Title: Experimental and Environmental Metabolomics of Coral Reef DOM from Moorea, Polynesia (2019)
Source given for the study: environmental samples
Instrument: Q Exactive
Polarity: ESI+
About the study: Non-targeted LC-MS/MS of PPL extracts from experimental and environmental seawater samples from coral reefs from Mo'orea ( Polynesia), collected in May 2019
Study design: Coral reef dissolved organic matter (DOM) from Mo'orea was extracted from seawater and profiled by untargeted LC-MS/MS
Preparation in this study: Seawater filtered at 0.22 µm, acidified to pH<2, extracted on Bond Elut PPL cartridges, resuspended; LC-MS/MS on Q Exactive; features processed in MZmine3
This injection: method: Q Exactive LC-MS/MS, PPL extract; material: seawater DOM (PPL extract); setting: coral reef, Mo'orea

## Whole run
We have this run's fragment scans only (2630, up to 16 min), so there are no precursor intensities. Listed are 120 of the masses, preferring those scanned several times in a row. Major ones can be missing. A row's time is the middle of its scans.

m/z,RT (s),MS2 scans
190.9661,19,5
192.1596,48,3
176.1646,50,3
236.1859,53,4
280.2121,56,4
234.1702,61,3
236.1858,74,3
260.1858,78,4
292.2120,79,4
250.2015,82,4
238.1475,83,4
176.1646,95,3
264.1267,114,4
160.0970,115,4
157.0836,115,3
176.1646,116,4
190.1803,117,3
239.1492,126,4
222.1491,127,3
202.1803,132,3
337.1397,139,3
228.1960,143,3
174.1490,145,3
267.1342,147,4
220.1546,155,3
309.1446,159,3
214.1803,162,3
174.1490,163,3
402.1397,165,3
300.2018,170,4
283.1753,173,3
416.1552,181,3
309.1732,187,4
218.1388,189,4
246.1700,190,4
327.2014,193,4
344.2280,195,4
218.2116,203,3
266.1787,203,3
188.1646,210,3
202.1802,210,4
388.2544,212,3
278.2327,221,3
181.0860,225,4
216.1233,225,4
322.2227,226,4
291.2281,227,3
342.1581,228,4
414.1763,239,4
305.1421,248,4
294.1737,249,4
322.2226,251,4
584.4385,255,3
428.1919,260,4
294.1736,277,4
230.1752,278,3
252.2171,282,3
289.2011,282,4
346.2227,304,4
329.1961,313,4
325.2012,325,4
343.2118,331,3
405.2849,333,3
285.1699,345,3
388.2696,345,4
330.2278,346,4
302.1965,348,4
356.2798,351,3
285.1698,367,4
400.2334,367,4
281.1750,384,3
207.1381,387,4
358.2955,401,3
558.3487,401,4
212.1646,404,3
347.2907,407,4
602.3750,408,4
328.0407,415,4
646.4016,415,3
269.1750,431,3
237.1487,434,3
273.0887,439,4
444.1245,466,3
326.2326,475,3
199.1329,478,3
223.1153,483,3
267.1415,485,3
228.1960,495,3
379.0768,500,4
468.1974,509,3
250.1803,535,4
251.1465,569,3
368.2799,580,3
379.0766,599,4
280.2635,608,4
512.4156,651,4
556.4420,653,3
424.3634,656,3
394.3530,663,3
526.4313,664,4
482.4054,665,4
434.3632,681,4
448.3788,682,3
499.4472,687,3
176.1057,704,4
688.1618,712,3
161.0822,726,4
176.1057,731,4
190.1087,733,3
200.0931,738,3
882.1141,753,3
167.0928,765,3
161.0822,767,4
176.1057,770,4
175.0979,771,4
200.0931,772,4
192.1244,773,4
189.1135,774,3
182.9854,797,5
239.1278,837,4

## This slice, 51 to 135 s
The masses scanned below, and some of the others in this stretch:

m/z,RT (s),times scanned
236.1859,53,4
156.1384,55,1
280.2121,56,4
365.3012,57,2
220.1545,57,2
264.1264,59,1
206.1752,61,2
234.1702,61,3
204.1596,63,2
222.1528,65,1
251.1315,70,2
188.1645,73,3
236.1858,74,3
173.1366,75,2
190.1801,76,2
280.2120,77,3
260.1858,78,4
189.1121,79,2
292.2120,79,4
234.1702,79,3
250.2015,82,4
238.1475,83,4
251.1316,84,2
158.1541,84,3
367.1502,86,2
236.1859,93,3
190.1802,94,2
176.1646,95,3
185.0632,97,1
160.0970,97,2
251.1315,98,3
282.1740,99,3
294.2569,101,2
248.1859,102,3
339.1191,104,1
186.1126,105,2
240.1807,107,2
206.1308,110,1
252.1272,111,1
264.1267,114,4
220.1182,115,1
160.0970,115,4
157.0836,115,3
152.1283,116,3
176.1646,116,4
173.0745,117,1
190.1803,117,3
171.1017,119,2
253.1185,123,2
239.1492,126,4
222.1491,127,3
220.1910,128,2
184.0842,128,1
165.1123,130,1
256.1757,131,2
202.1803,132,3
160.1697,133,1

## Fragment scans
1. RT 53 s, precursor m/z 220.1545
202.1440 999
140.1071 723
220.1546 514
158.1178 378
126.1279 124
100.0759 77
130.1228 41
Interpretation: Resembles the [M+H]+ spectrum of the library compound (CC(NCCCCCC(=O)O)C(O)O, m/z 206.1387); the precursor differs by +CH2. So [M+H]+ of C10H21NO4. The scaffold is a hypothesis.
Assigned peaks: 140.1071 C8H14NO+; 158.1178 C8H16NO2+; 202.1440 C10H20NO3+; 220.1546 C10H22NO4+ precursor

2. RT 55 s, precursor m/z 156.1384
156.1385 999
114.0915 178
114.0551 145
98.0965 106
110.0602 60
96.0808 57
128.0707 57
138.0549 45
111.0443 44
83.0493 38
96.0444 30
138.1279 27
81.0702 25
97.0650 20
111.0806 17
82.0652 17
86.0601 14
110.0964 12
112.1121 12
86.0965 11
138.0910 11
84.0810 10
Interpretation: Composition C9H18NO+; not identified further.
Assigned peaks: 81.0702 C6H9+; 82.0652 C5H8N+; 83.0493 C5H7O+; 84.0810 C5H10N+; 86.0601 C4H8NO+; 86.0965 C5H12N+; 96.0808 C6H10N+; 97.0650 C6H9O+; 98.0965 C6H12N+; 110.0964 C7H12N+; 111.0806 C7H11O+; 112.1121 C7H14N+; 114.0915 C6H12NO+; 138.1279 C9H16N+; 156.1385 C9H18NO+ precursor

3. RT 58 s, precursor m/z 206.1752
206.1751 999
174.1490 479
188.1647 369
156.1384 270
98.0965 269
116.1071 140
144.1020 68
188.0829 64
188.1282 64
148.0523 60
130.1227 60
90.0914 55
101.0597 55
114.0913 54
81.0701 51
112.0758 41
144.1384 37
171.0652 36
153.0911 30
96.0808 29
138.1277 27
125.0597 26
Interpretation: Composition C10H24NO3+; not identified further.
Assigned peaks: 81.0701 C6H9+; 90.0914 C4H12NO+; 96.0808 C6H10N+; 98.0965 C6H12N+; 101.0597 C5H9O2+; 112.0758 C6H10NO+; 116.1071 C6H14NO+; 130.1227 C7H16NO+; 138.1277 C9H16N+; 144.1020 C7H14NO2+; 144.1384 C8H18NO+; 156.1384 C9H18NO+; 174.1490 C9H20NO2+; 188.1647 C10H22NO2+; 206.1751 C10H24NO3+ precursor

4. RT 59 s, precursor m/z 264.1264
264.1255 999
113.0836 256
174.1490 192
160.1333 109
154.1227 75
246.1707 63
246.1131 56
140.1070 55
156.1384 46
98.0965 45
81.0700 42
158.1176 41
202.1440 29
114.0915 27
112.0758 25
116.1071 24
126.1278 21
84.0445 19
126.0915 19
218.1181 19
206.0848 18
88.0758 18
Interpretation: Formula only (level 4): C11H21NO4S, [M+H]+.
Assigned peaks: 81.0700 C6H9+; 84.0445 C4H6NO+; 88.0758 C4H10NO+; 98.0965 C6H12N+; 112.0758 C6H10NO+; 114.0915 C6H12NO+; 116.1071 C6H14NO+; 126.0915 C7H12NO+; 126.1278 C8H16N+; 140.1070 C8H14NO+; 154.1227 C9H16NO+; 156.1384 C9H18NO+; 158.1176 C8H16NO2+; 160.1333 C8H18NO2+; 174.1490 C9H20NO2+; 202.1440 C10H20NO3+; 206.0848 C8H16NO3S+; 264.1255 C11H22NO4S+ precursor

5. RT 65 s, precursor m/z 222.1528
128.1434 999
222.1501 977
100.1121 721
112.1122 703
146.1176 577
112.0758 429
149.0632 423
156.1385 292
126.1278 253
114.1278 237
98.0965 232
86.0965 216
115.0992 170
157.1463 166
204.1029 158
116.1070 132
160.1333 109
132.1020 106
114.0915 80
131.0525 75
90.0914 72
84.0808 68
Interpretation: Low-mass fragments fit 160.1333 C8H18NO2+, 146.1176 C7H16NO2+, 132.1020 C6H14NO2+, 128.1434 C8H18N+, 116.1070 C6H14NO+, 114.1278 C7H16N+, 100.1121 C6H14N+, 90.0914 C4H12NO+, 86.0965 C5H12N+. Commonly read as 86.0965 (leucine or isoleucine immonium), though other structures fit. Tentative formulas, best first: C10H24NO2S+ 0.48. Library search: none.

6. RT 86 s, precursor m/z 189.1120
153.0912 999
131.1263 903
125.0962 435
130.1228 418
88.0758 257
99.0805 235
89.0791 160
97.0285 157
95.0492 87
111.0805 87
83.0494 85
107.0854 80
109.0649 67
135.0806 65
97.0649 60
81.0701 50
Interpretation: Likely formula C9H16O4 ([M+H]+, ion C9H17O4+).
Assigned peaks: 81.0701 C6H9+; 83.0494 C5H7O+; 95.0492 C6H7O+; 97.0285 C5H5O2+; 97.0649 C6H9O+; 99.0805 C6H11O+; 107.0854 C8H11+; 109.0649 C7H9O+; 111.0805 C7H11O+; 125.0962 C8H13O+; 135.0806 C9H11O+; 153.0912 C9H13O2+

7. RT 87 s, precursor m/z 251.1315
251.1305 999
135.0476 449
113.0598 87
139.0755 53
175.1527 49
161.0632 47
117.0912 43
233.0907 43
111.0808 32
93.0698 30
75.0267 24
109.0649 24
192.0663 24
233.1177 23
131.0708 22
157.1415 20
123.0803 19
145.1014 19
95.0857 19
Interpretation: Tentative formulas, best first: C11H23O4S+ 0.78. Top candidate: [M+H]+ of C11H22O4S. Under C11H23O4S+: assigned ions: 161.0632 C7H13O2S+, 145.1014 C11H13+, 139.0755 C8H11O2+, 135.0476 C5H11O2S+, 131.0708 C6H11O3+, 123.0803 C8H11O+, 117.0912 C6H13O2+, 113.0598 C6H9O2+, 111.0808 C7H11O+, 109.0649 C7H9O+, 95.0857 C7H11+, 93.0698 C7H9+, 75.0267 C3H7S+. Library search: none.

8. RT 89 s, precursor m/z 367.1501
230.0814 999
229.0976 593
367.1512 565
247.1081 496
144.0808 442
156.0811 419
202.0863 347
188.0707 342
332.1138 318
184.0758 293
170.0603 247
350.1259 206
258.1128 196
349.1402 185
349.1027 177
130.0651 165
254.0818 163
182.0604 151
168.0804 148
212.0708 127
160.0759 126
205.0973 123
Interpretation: Likely 1-beta-D-Glucopyranosyl-L-tryptophan, NC(Cc1cn(C2OC(CO)C(O)C(O)C2O)c2ccccc12)C(=O)O or a close isomer (C17H22N2O7, [M+H]+).
Assigned peaks: 130.0651 C9H8N+; 144.0808 C10H10N+; 156.0811 C11H10N+; 160.0759 C10H10NO+; 168.0804 C12H10N+; 170.0603 C11H8NO+; 182.0604 C12H8NO+; 184.0758 C12H10NO+; 188.0707 C11H10NO2+; 202.0863 C12H12NO2+; 205.0973 C11H13N2O2+; 229.0976 C13H13N2O2+; 230.0814 C13H12NO3+; 247.1081 C13H15N2O3+; 254.0818 C15H12NO3+; 258.1128 C15H16NO3+; 332.1138 C17H18NO6+; 349.1402 C17H21N2O6+; 367.1512 C17H23N2O7+ precursor

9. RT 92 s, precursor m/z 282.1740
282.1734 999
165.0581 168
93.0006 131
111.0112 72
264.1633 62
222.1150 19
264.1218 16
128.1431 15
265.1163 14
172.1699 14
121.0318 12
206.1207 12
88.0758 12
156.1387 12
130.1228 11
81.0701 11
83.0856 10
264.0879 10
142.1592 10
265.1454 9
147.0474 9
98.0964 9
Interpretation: Neutral losses: H2O to 264.1633. Tentative formulas, best first: C12H28NO4S+ 0.58. Top candidate: [M+H]+ of C12H27NO4S. Under C12H28NO4S+: assigned ions: 264.1633 C12H26NO3S+, 206.1207 C9H20NO2S+, 172.1699 C10H22NO+, 165.0581 C6H13O3S+, 156.1387 C9H18NO+, 147.0474 C6H11O2S+, 142.1592 C9H20N+, 130.1228 C7H16NO+, 128.1431 C8H18N+, 121.0318 C4H9O2S+, 111.0112 C2H7O3S+, 98.0964 C6H12N+, 93.0006 C2H5O2S+, 88.0758 C4H10NO+, 83.0856 C6H11+, 81.0701 C6H9+. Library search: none.

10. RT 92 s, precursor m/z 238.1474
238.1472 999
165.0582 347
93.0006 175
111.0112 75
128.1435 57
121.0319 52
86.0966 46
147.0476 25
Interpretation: Likely calcium adduct ion: CaC12H24NO+.

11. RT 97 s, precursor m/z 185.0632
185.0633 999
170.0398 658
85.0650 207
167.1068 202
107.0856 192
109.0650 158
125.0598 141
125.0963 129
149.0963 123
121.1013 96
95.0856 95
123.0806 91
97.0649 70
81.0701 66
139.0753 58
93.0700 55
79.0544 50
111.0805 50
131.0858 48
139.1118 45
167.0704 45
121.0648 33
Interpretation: Composition C9H13O2S+; not identified further.
Assigned peaks: 79.0544 C6H7+; 81.0701 C6H9+; 85.0650 C5H9O+; 93.0700 C7H9+; 95.0856 C7H11+; 97.0649 C6H9O+; 107.0856 C8H11+; 109.0650 C7H9O+; 111.0805 C7H11O+; 121.0648 C8H9O+; 121.1013 C9H13+; 123.0806 C8H11O+; 125.0598 C7H9O2+; 125.0963 C8H13O+; 139.0753 C8H11O2+; 170.0398 C8H10O2S+•; 185.0633 C9H13O2S+ precursor

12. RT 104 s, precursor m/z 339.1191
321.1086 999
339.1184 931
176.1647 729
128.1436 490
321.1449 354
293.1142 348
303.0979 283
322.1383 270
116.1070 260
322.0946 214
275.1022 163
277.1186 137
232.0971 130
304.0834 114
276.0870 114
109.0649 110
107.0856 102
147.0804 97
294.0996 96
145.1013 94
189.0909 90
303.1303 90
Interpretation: Ion formula probably C15H19N2O7+.
Assigned peaks: 107.0856 C8H11+; 109.0649 C7H9O+; 116.1070 C6H14NO+; 145.1013 C11H13+; 147.0804 C10H11O+; 189.0909 C12H13O2+; 232.0971 C13H14NO3+; 275.1022 C14H15N2O4+; 276.0870 C14H14NO5+; 277.1186 C14H17N2O4+; 293.1142 C14H17N2O5+; 303.0979 C15H15N2O5+; 321.1086 C15H17N2O6+; 339.1184 C15H19N2O7+ precursor

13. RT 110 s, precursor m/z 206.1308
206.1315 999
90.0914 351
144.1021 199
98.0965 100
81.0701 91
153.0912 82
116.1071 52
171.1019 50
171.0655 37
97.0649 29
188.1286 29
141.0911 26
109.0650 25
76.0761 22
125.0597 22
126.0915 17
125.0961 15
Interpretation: Low-mass fragments fit 153.0912 C9H13O2+, 141.0911 C8H13O2+, 116.1071 C6H14NO+, 109.0650 C7H9O+, 98.0965 C6H12N+, 97.0649 C6H9O+, 90.0914 C4H12NO+, 81.0701 C6H9+, 76.0761 C3H10NO+. No formula scored well. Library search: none.

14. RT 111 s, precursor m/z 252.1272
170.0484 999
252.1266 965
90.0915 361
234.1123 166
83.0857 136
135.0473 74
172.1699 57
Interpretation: Low-mass fragments fit 172.1699 C10H22NO+, 90.0915 C4H12NO+, 83.0857 C6H11+. Tentative formulas, best first: C10H22NO4S+ 0.41. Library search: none.

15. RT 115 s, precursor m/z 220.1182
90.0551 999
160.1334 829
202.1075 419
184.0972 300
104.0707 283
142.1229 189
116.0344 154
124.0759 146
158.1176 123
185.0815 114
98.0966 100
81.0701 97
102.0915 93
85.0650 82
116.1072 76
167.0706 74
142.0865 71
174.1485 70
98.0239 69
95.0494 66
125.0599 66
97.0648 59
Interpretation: [M+H]+ of C9H17NO5; a weak lead is pantothenic acid, CC(C)(CO)C(O)C(=O)NCCC(=O)O or something close to it.
Chance of each structure for C9H17NO5 [M+H]+: 0.10 pantothenic acid, CC(C)(CO)C(O)C(=O)NCCC(=O)O; 0.90 none of these
Assigned peaks: 81.0701 C6H9+; 85.0650 C5H9O+; 90.0551 C3H8NO2+; 95.0494 C6H7O+; 97.0648 C6H9O+; 98.0239 C4H4NO2+; 98.0966 C6H12N+; 102.0915 C5H12NO+; 104.0707 C4H10NO2+; 116.0344 C4H6NO3+; 116.1072 C6H14NO+; 124.0759 C7H10NO+; 125.0599 C7H9O2+; 142.0865 C7H12NO2+; 142.1229 C8H16NO+; 158.1176 C8H16NO2+; 167.0706 C9H11O3+; 184.0972 C9H14NO3+; 185.0815 C9H13O4+; 202.1075 C9H16NO4+

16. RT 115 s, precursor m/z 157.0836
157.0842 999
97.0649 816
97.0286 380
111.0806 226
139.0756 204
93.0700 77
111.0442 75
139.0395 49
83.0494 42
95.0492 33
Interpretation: Likely formula C6H14O3 ([M+Na]+, ion C6H14NaO3+). Another ion of the same compound would help confirm this.
Assigned peaks: 83.0494 C5H7O+; 97.0649 C6H9O+; 157.0842 C6H14NaO3+ precursor

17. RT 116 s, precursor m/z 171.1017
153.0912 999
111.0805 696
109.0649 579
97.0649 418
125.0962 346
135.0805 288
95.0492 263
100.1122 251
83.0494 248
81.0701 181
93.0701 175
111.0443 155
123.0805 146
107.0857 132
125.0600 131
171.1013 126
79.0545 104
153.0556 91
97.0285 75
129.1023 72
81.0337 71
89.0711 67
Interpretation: Likely formula C9H14O3 ([M+H]+, ion C9H15O3+).
Assigned peaks: 79.0545 C6H7+; 81.0337 C5H5O+; 81.0701 C6H9+; 83.0494 C5H7O+; 93.0701 C7H9+; 95.0492 C6H7O+; 97.0285 C5H5O2+; 97.0649 C6H9O+; 107.0857 C8H11+; 109.0649 C7H9O+; 111.0443 C6H7O2+; 111.0805 C7H11O+; 123.0805 C8H11O+; 125.0600 C7H9O2+; 125.0962 C8H13O+; 135.0805 C9H11O+; 153.0912 C9H13O2+; 171.1013 C9H15O3+ precursor

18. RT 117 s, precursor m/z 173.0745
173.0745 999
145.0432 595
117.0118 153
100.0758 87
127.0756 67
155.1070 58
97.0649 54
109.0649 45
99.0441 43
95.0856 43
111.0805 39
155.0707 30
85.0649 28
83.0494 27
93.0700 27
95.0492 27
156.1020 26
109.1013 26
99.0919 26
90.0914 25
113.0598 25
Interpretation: Likely formula C7H12N2OS ([M+H]+, ion C7H13N2OS+).
Assigned peaks: 83.0494 C5H7O+; 85.0649 C5H9O+; 93.0700 C7H9+; 95.0492 C6H7O+; 95.0856 C7H11+; 97.0649 C6H9O+; 99.0919 C5H11N2+; 100.0758 C5H10NO+; 109.0649 C7H9O+; 111.0805 C7H11O+; 117.0118 C3H5N2OS+; 145.0432 C5H9N2OS+; 173.0745 C7H13N2OS+ precursor

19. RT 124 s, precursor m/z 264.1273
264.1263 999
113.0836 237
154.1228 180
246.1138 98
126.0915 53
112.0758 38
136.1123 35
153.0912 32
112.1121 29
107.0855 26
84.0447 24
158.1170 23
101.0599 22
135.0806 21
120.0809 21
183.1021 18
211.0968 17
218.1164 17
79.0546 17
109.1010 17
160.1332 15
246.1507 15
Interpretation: Ion formula probably C11H22NO4S+. This scan alone may not settle the call.
Assigned peaks: 79.0546 C6H7+; 84.0447 C4H6NO+; 101.0599 C5H9O2+; 107.0855 C8H11+; 109.1010 C8H13+; 112.0758 C6H10NO+; 112.1121 C7H14N+; 120.0809 C8H10N+; 126.0915 C7H12NO+; 135.0806 C9H11O+; 136.1123 C9H14N+; 153.0912 C9H13O2+; 154.1228 C9H16NO+; 158.1170 C8H16NO2+; 160.1332 C8H18NO2+; 183.1021 C10H15O3+; 264.1263 C11H22NO4S+ precursor

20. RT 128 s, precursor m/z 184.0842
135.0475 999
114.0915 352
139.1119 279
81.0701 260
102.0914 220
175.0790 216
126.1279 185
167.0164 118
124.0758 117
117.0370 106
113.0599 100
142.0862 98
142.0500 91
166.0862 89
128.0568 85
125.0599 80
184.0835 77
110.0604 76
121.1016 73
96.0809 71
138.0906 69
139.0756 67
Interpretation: Low-mass fragments fit 142.0862 C7H12NO2+, 142.0500 C6H8NO3+, 139.0756 C8H11O2+, 125.0599 C7H9O2+, 124.0758 C7H10NO+, 114.0915 C6H12NO+, 113.0599 C6H9O2+, 110.0604 C6H8NO+, 102.0914 C5H12NO+, 81.0701 C6H9+. No formula scored well. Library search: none.

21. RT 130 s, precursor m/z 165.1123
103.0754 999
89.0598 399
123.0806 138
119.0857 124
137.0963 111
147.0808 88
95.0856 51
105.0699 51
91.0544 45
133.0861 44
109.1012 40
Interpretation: [M+H]+ of C7H16O4; a weak lead is Triethylene glycol monomethyl ether, COCCOCCOCCO or something close to it.
Chance of each structure for C7H16O4 [M+H]+: 0.10 Triethylene glycol monomethyl ether, COCCOCCOCCO; 0.90 none of these
Assigned peaks: 89.0598 C4H9O2+; 103.0754 C5H11O2+; 133.0861 C6H13O3+

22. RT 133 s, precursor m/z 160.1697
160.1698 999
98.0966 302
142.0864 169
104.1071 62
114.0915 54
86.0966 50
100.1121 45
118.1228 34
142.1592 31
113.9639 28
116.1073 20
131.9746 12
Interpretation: Likely formula C9H21NO ([M+H]+, ion C9H22NO+). Likely class: Organonitrogen compounds.
Assigned peaks: 86.0966 C5H12N+; 98.0966 C6H12N+; 100.1121 C6H14N+; 104.1071 C5H14NO+; 116.1073 C6H14NO+; 118.1228 C6H16NO+; 142.1592 C9H20N+; 160.1698 C9H22NO+ precursor

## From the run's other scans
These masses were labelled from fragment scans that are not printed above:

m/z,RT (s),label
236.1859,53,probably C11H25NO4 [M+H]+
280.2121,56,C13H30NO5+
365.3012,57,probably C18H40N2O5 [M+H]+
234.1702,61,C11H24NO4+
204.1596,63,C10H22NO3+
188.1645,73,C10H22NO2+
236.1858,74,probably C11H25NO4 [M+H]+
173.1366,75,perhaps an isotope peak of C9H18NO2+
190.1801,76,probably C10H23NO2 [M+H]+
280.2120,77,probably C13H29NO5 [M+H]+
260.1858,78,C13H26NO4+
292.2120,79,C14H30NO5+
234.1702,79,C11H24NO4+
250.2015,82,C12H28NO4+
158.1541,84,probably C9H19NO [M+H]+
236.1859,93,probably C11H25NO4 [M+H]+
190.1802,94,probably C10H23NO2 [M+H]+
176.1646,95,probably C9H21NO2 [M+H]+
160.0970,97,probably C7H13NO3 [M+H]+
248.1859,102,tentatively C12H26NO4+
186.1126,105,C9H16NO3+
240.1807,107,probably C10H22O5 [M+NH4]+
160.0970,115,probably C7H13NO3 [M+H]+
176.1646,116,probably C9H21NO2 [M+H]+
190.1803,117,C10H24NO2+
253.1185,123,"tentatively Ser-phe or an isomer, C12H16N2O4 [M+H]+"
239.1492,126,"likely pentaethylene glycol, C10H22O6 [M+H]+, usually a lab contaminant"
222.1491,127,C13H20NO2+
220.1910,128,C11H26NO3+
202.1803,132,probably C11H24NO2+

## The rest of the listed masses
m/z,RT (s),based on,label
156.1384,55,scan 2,C9H18NO+
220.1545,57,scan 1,probably C10H21NO4 [M+H]+
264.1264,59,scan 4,probably C11H21NO4S [M+H]+
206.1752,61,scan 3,C10H24NO3+
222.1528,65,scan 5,unassigned
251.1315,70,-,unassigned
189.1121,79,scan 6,probably C9H16O4 [M+H]+
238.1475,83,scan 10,probably a calcium adduct ion
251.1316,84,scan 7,unassigned
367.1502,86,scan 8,"likely 1-beta-D-Glucopyranosyl-L-tryptophan or an isomer, C17H22N2O7 [M+H]+"
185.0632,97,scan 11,C9H13O2S+
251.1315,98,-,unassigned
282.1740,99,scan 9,unassigned
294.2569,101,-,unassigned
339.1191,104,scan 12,tentatively C15H19N2O7+
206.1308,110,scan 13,unassigned
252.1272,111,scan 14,unassigned
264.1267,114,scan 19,tentatively C11H22NO4S+
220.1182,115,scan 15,"tentatively pantothenic acid or an isomer, C9H17NO5 [M+H]+"
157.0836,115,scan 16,probably C6H14O3 [M+Na]+
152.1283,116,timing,probably [M+NH4]+ of the molecule that gives 157.0836 (C6H14O3)
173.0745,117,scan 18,probably C7H12N2OS [M+H]+
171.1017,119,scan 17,probably C9H14O3 [M+H]+
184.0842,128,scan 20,unassigned
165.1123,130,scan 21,"tentatively Triethylene glycol monomethyl ether or an isomer, C7H16O4 [M+H]+, usually a lab contaminant"
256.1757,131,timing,"probably [M+NH4]+ of the molecule that gives 239.1492 (likely pentaethylene glycol), usually a lab contaminant"
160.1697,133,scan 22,probably C9H21NO [M+H]+

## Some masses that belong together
- At 115 s, 2 masses probably come from one molecule, C6H14O3: 157.0836 [M+Na]+ and 152.1283 [M+NH4]+.
- At 126 s, 2 masses probably come from one molecule, likely pentaethylene glycol (C10H22O6), usually a lab contaminant: 239.1492 [M+H]+ and 256.1757 [M+NH4]+.